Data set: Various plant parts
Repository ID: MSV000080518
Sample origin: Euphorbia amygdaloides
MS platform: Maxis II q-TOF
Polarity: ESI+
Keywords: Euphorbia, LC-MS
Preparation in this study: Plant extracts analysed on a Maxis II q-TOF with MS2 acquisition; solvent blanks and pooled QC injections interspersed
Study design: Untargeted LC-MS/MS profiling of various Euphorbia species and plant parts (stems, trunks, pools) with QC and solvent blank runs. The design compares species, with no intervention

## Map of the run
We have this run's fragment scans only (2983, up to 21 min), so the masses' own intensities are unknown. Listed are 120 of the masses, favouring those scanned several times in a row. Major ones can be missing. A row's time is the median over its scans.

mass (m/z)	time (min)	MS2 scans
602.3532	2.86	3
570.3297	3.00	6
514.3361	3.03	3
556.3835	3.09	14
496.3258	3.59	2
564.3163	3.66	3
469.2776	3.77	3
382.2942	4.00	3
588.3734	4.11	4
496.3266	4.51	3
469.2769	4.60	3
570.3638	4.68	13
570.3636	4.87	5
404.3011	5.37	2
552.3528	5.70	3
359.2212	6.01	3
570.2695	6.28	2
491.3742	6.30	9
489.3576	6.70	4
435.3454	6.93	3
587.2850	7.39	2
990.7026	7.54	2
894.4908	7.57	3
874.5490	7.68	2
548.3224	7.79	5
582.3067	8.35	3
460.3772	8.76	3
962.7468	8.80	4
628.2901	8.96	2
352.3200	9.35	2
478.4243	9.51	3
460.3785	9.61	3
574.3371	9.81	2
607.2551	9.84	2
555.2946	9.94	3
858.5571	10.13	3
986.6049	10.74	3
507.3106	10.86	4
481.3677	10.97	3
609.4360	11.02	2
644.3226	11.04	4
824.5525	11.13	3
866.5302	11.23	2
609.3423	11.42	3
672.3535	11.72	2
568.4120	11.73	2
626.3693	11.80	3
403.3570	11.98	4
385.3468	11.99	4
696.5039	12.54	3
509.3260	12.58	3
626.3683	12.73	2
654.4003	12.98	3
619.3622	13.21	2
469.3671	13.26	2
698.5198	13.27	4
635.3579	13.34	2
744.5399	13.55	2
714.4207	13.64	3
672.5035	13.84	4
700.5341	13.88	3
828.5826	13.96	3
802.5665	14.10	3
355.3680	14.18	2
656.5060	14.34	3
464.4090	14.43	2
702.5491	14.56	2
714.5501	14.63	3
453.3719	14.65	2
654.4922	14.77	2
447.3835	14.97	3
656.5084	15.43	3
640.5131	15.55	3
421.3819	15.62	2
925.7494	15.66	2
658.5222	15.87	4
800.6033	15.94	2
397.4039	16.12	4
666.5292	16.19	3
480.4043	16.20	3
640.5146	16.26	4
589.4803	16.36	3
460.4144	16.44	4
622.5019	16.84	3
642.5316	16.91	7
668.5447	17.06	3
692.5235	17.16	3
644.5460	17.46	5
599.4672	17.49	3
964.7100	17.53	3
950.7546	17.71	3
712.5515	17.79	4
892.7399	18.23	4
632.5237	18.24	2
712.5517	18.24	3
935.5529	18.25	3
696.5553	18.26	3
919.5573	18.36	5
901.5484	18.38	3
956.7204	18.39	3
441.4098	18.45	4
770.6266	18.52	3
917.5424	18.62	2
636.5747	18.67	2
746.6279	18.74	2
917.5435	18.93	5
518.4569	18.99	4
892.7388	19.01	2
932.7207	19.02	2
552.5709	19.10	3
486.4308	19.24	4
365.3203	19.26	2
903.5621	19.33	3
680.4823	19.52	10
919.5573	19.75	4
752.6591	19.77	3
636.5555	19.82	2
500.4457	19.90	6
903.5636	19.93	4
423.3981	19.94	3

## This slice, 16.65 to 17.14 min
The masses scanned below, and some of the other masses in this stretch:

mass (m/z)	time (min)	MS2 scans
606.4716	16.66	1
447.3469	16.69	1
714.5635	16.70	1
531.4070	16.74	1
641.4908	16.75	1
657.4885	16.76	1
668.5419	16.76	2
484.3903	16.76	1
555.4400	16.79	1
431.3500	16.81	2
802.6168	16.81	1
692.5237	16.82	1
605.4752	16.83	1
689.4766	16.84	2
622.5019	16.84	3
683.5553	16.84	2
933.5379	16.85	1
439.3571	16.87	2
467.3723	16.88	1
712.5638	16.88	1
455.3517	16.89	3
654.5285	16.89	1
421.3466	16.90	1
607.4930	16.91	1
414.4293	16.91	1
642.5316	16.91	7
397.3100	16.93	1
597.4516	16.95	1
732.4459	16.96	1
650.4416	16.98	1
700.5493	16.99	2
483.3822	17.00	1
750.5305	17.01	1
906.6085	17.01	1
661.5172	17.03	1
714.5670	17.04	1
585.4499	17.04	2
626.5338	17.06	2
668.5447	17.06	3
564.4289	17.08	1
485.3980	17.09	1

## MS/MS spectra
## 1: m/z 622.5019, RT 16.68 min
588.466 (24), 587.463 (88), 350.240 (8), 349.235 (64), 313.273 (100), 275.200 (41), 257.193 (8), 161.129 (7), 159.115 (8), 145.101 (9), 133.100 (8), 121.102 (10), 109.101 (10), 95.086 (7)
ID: Ion formula probably C37H68NO6+.
Peak formulas, by exact mass: 109.101 = C8H13+ | 145.101 = C11H13+ | 275.200 = C18H27O2+ | 313.273 = C19H37O3+ | 349.235 = C21H33O4+ | 587.463 = C37H63O5+ (H2O + NH3 lost)

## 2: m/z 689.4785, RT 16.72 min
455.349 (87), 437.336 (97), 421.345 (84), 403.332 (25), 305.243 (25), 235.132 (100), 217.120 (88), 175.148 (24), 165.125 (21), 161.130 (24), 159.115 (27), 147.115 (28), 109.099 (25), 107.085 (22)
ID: By mass alone: 107.085 C8H11+.

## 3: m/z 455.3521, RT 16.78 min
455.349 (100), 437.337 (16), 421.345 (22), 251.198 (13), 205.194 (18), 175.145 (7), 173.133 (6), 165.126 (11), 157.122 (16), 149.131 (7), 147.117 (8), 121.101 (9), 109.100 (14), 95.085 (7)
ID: Ion formula C30H47O3+; adduct and structure open.
Peak formulas, by exact mass: 95.085 = C7H11+ | 109.100 = C8H13+ | 147.117 = C11H15+ | 149.131 = C11H17+ | 157.122 = C9H17O2+ | 165.126 = C11H17O+ | 205.194 = C15H25+ | 251.198 = C16H27O2+ | 455.349 = C30H47O3+ precursor

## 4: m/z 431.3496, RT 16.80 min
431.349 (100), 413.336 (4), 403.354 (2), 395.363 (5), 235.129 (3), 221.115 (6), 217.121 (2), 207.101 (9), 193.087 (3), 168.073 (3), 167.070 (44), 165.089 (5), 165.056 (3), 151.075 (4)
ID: Tentative formulas, best first: C28H47O3+, score 0.78. Under C28H47O3+: fragments: 403.354 C27H47O2+, 217.121 C14H17O2+, 207.101 C12H15O3+, 167.070 C9H11O3+, 165.089 C10H13O2+, 151.075 C9H11O2+.

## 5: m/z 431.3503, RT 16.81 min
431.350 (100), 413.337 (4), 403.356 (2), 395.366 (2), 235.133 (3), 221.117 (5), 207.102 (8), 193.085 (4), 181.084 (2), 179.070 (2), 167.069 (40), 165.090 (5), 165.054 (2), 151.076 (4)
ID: Ion formula probably C28H47O3+. This scan alone may not settle the call.
Peak formulas, by exact mass: 165.054 = C9H9O3+ | 165.090 = C10H13O2+ | 167.069 = C9H11O3+ | 179.070 = C10H11O3+ | 193.085 = C11H13O3+ | 403.356 = C27H47O2+ (CO lost) | 431.350 = C28H47O3+ precursor

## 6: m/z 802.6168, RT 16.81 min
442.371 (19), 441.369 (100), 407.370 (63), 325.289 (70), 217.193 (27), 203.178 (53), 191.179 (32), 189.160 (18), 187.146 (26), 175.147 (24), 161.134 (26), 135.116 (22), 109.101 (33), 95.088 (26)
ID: Ion formula probably C48H84NO8+.
Peak formulas, by exact mass: 109.101 = C8H13+ | 135.116 = C10H15+ | 175.147 = C13H19+ | 191.179 = C14H23+ | 203.178 = C15H23+ | 217.193 = C16H25+ | 325.289 = C24H37+ | 441.369 = C30H49O2+

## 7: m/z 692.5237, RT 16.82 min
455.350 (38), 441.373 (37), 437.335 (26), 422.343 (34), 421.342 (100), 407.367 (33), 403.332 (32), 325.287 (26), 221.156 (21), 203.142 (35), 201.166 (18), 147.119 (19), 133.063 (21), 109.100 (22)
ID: Ion formula probably C44H70NO5+. This ion alone may not settle the call.

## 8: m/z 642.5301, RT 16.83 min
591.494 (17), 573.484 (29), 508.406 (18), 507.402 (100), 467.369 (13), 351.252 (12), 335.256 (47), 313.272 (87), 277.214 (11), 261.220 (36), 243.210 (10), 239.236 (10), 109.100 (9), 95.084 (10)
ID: Likely formula C37H68O7 ([M+NH4]+, ion C37H72NO7+). This scan alone may not settle the call.
Peak formulas, by exact mass: 95.084 = C7H11+ | 109.100 = C8H13+ | 239.236 = C16H31O+ | 243.210 = C18H27+ | 261.220 = C18H29O+ | 277.214 = C18H29O2+ | 313.272 = C19H37O3+ | 335.256 = C21H35O3+ | 351.252 = C21H35O4+ | 467.369 = C28H51O5+

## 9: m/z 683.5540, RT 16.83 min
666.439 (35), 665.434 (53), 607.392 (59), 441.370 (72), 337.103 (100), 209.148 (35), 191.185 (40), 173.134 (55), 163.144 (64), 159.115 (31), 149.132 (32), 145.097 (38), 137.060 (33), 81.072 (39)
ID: By mass alone: 149.132 C11H17+, 145.097 C6H13N2O2+.

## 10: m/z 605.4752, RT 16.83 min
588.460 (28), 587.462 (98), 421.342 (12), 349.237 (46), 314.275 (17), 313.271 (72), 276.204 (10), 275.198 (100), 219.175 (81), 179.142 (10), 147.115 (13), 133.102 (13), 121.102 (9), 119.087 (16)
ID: Ion formula probably C37H65O6+.
Peak formulas, by exact mass: 179.142 = C12H19O+ | 275.198 = C18H27O2+ | 313.271 = C19H37O3+ | 349.237 = C21H33O4+ | 587.462 = C37H63O5+ (H2O lost)

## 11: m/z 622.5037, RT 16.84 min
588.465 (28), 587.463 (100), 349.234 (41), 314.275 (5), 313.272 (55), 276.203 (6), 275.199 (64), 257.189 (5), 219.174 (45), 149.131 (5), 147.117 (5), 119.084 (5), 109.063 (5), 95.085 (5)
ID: Ion formula probably C37H68NO6+.
Peak formulas, by exact mass: 95.085 = C7H11+ | 109.063 = C7H9O+ | 119.084 = C9H11+ | 149.131 = C11H17+ | 219.174 = C15H23O+ | 257.189 = C18H25O+ | 275.199 = C18H27O2+ | 313.272 = C19H37O3+ | 587.463 = C37H63O5+ (H2O + NH3 lost)

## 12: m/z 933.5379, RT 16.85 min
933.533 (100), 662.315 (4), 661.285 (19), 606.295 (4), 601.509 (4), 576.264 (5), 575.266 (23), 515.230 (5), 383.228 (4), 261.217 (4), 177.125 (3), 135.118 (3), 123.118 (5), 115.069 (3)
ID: Unassigned.

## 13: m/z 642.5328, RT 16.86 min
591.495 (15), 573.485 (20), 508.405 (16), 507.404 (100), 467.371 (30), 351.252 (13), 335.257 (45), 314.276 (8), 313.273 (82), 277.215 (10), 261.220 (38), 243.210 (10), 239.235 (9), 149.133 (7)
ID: Ion formula probably C37H72NO7+. This scan alone may not settle the call.
Peak formulas, by exact mass: 149.133 = C11H17+ | 239.235 = C16H31O+ | 243.210 = C18H27+ | 261.220 = C18H29O+ | 277.215 = C18H29O2+ | 313.273 = C19H37O3+ | 335.257 = C21H35O3+ | 351.252 = C21H35O4+ | 467.371 = C28H51O5+

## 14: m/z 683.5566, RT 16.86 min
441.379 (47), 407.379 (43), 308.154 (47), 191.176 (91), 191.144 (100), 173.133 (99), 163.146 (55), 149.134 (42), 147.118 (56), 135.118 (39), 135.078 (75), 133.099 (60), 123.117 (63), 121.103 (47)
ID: Ion formula probably C39H75N2O7+. This ion alone may not settle the call.

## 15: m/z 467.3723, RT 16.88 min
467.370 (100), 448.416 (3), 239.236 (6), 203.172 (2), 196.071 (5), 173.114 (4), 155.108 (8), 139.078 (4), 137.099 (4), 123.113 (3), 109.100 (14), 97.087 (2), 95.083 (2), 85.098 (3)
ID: Ion formula probably C28H51O5+. Possibly formed in the source.

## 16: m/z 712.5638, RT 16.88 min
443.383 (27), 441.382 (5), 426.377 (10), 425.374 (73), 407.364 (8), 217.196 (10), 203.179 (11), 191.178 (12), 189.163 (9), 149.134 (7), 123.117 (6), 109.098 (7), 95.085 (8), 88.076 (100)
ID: By mass alone: 95.085 C7H11+, 88.076 C4H10NO+.

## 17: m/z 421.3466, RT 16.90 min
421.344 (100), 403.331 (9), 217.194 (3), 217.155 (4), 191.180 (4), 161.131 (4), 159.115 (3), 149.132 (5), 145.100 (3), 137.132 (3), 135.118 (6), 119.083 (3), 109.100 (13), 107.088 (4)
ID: Ion formula probably C30H45O+.

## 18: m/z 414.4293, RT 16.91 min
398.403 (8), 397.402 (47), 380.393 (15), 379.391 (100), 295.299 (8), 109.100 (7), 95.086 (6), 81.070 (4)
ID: Likely formula C26H52O2 ([M+NH4]+, ion C26H56NO2+).
Peak formulas, by exact mass: 81.070 = C6H9+ | 95.086 = C7H11+ | 109.100 = C8H13+ | 379.391 = C26H51O+ (H2O + NH3 lost) | 397.402 = C26H53O2+ (NH3 lost)

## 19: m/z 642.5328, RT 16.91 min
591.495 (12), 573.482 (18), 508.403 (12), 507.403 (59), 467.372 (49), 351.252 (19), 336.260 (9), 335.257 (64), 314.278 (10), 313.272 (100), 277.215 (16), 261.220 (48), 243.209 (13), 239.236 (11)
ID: Ion formula probably C37H72NO7+. This scan alone may not settle the call.
Peak formulas, by exact mass: 239.236 = C16H31O+ | 243.209 = C18H27+ | 261.220 = C18H29O+ | 277.215 = C18H29O2+ | 313.272 = C19H37O3+ | 335.257 = C21H35O3+ | 351.252 = C21H35O4+ | 467.372 = C28H51O5+

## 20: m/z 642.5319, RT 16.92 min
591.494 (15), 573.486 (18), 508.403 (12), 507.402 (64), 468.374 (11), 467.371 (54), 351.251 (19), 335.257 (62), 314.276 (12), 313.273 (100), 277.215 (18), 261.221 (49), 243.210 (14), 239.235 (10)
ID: Ion formula probably C37H72NO7+. This scan alone may not settle the call.
Peak formulas, by exact mass: 239.235 = C16H31O+ | 243.210 = C18H27+ | 261.221 = C18H29O+ | 277.215 = C18H29O2+ | 313.273 = C19H37O3+ | 335.257 = C21H35O3+ | 351.251 = C21H35O4+ | 467.371 = C28H51O5+

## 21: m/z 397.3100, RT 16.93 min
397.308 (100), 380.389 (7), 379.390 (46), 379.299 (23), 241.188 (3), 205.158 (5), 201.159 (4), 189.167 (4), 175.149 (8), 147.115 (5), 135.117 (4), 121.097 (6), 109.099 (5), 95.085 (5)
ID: Ion formula C27H41O2+; adduct and structure open. This scan alone may not settle the call.

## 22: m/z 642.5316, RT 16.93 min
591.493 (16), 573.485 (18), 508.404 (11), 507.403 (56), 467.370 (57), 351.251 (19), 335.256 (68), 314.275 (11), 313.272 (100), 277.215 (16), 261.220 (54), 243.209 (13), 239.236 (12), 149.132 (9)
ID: Ion formula probably C37H72NO7+. This scan alone may not settle the call.
Peak formulas, by exact mass: 149.132 = C11H17+ | 239.236 = C16H31O+ | 243.209 = C18H27+ | 261.220 = C18H29O+ | 277.215 = C18H29O2+ | 313.272 = C19H37O3+ | 335.256 = C21H35O3+ | 351.251 = C21H35O4+ | 467.370 = C28H51O5+

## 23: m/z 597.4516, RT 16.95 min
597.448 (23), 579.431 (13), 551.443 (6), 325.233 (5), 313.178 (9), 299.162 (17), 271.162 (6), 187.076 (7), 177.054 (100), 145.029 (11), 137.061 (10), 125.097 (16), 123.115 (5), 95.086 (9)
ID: Ion formula probably C38H61O5+.
Peak formulas, by exact mass: 95.086 = C7H11+ | 177.054 = C10H9O3+ | 299.162 = C19H23O3+ | 313.178 = C20H25O3+ | 551.443 = C37H59O3+ (CH2O2 lost) | 597.448 = C38H61O5+ precursor

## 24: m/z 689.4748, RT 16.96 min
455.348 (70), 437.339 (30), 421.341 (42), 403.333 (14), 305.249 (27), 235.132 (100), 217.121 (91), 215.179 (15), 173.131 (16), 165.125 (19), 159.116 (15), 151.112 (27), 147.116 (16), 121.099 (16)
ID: Ion formula probably C39H70KO7+.
Peak formulas, by exact mass: 147.116 = C11H15+ | 151.112 = C10H15O+ | 159.116 = C12H15+ | 173.131 = C13H17+ | 215.179 = C16H23+ | 217.121 = C14H17O2+ | 235.132 = C14H19O3+ | 403.333 = C25H48KO+ | 421.341 = C25H50KO2+ | 437.339 = C25H50KO3+ | 455.348 = C25H52KO4+

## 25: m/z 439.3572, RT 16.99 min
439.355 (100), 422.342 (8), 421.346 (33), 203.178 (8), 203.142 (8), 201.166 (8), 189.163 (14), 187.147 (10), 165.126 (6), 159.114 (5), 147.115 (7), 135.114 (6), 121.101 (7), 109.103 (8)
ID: Ion formula C30H47O2+; adduct and structure open.

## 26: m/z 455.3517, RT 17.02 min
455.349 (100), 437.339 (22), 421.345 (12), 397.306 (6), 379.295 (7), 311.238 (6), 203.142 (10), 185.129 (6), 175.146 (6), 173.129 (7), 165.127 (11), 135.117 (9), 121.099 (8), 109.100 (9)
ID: Ion formula C30H47O3+; adduct and structure open.

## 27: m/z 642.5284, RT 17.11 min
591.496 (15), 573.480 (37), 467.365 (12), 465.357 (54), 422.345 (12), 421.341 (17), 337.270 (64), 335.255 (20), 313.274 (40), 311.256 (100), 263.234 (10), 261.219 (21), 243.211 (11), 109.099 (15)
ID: Ion formula probably C37H72NO7+.
Peak formulas, by exact mass: 261.219 = C18H29O+ | 311.256 = C19H35O3+ | 313.274 = C22H35N+• | 335.255 = C21H35O3+ | 337.270 = C21H37O3+ | 422.345 = C22H48NO6+

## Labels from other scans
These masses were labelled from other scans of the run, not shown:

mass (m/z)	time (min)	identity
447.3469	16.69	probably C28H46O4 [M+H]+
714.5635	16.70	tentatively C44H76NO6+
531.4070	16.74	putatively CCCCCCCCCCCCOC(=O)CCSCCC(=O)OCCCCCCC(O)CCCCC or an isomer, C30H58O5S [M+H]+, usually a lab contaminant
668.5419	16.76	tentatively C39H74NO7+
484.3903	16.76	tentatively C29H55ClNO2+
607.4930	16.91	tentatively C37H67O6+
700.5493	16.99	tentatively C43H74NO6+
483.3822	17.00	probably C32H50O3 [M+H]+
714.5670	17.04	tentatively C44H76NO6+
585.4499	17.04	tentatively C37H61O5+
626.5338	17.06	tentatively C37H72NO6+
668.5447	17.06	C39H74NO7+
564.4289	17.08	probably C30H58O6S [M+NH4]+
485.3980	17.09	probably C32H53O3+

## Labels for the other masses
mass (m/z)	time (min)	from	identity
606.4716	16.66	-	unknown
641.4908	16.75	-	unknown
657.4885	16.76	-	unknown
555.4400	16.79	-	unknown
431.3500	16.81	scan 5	tentatively C28H47O3+
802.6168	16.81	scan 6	tentatively C48H84NO8+
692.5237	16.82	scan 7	tentatively C44H70NO5+
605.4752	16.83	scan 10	tentatively C37H65O6+
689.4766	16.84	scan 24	tentatively C39H70KO7+
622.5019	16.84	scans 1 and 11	tentatively C37H68NO6+
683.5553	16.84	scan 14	tentatively C39H75N2O7+
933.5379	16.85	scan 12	unknown
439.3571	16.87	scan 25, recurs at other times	probably C30H47O2+ (perhaps background, or a peak's tail)
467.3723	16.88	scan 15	tentatively C28H51O5+
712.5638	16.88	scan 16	unknown
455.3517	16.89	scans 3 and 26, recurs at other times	C30H47O3+ (perhaps background, or a peak's tail)
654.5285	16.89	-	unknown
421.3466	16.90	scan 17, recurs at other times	tentatively C30H45O+ (perhaps background, or a peak's tail)
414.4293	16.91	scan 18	probably C26H52O2 [M+NH4]+
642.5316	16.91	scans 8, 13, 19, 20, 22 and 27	probably C37H68O7 [M+NH4]+
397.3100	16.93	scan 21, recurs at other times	probably C27H41O2+ (perhaps background, or a peak's tail)
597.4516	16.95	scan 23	tentatively C38H61O5+
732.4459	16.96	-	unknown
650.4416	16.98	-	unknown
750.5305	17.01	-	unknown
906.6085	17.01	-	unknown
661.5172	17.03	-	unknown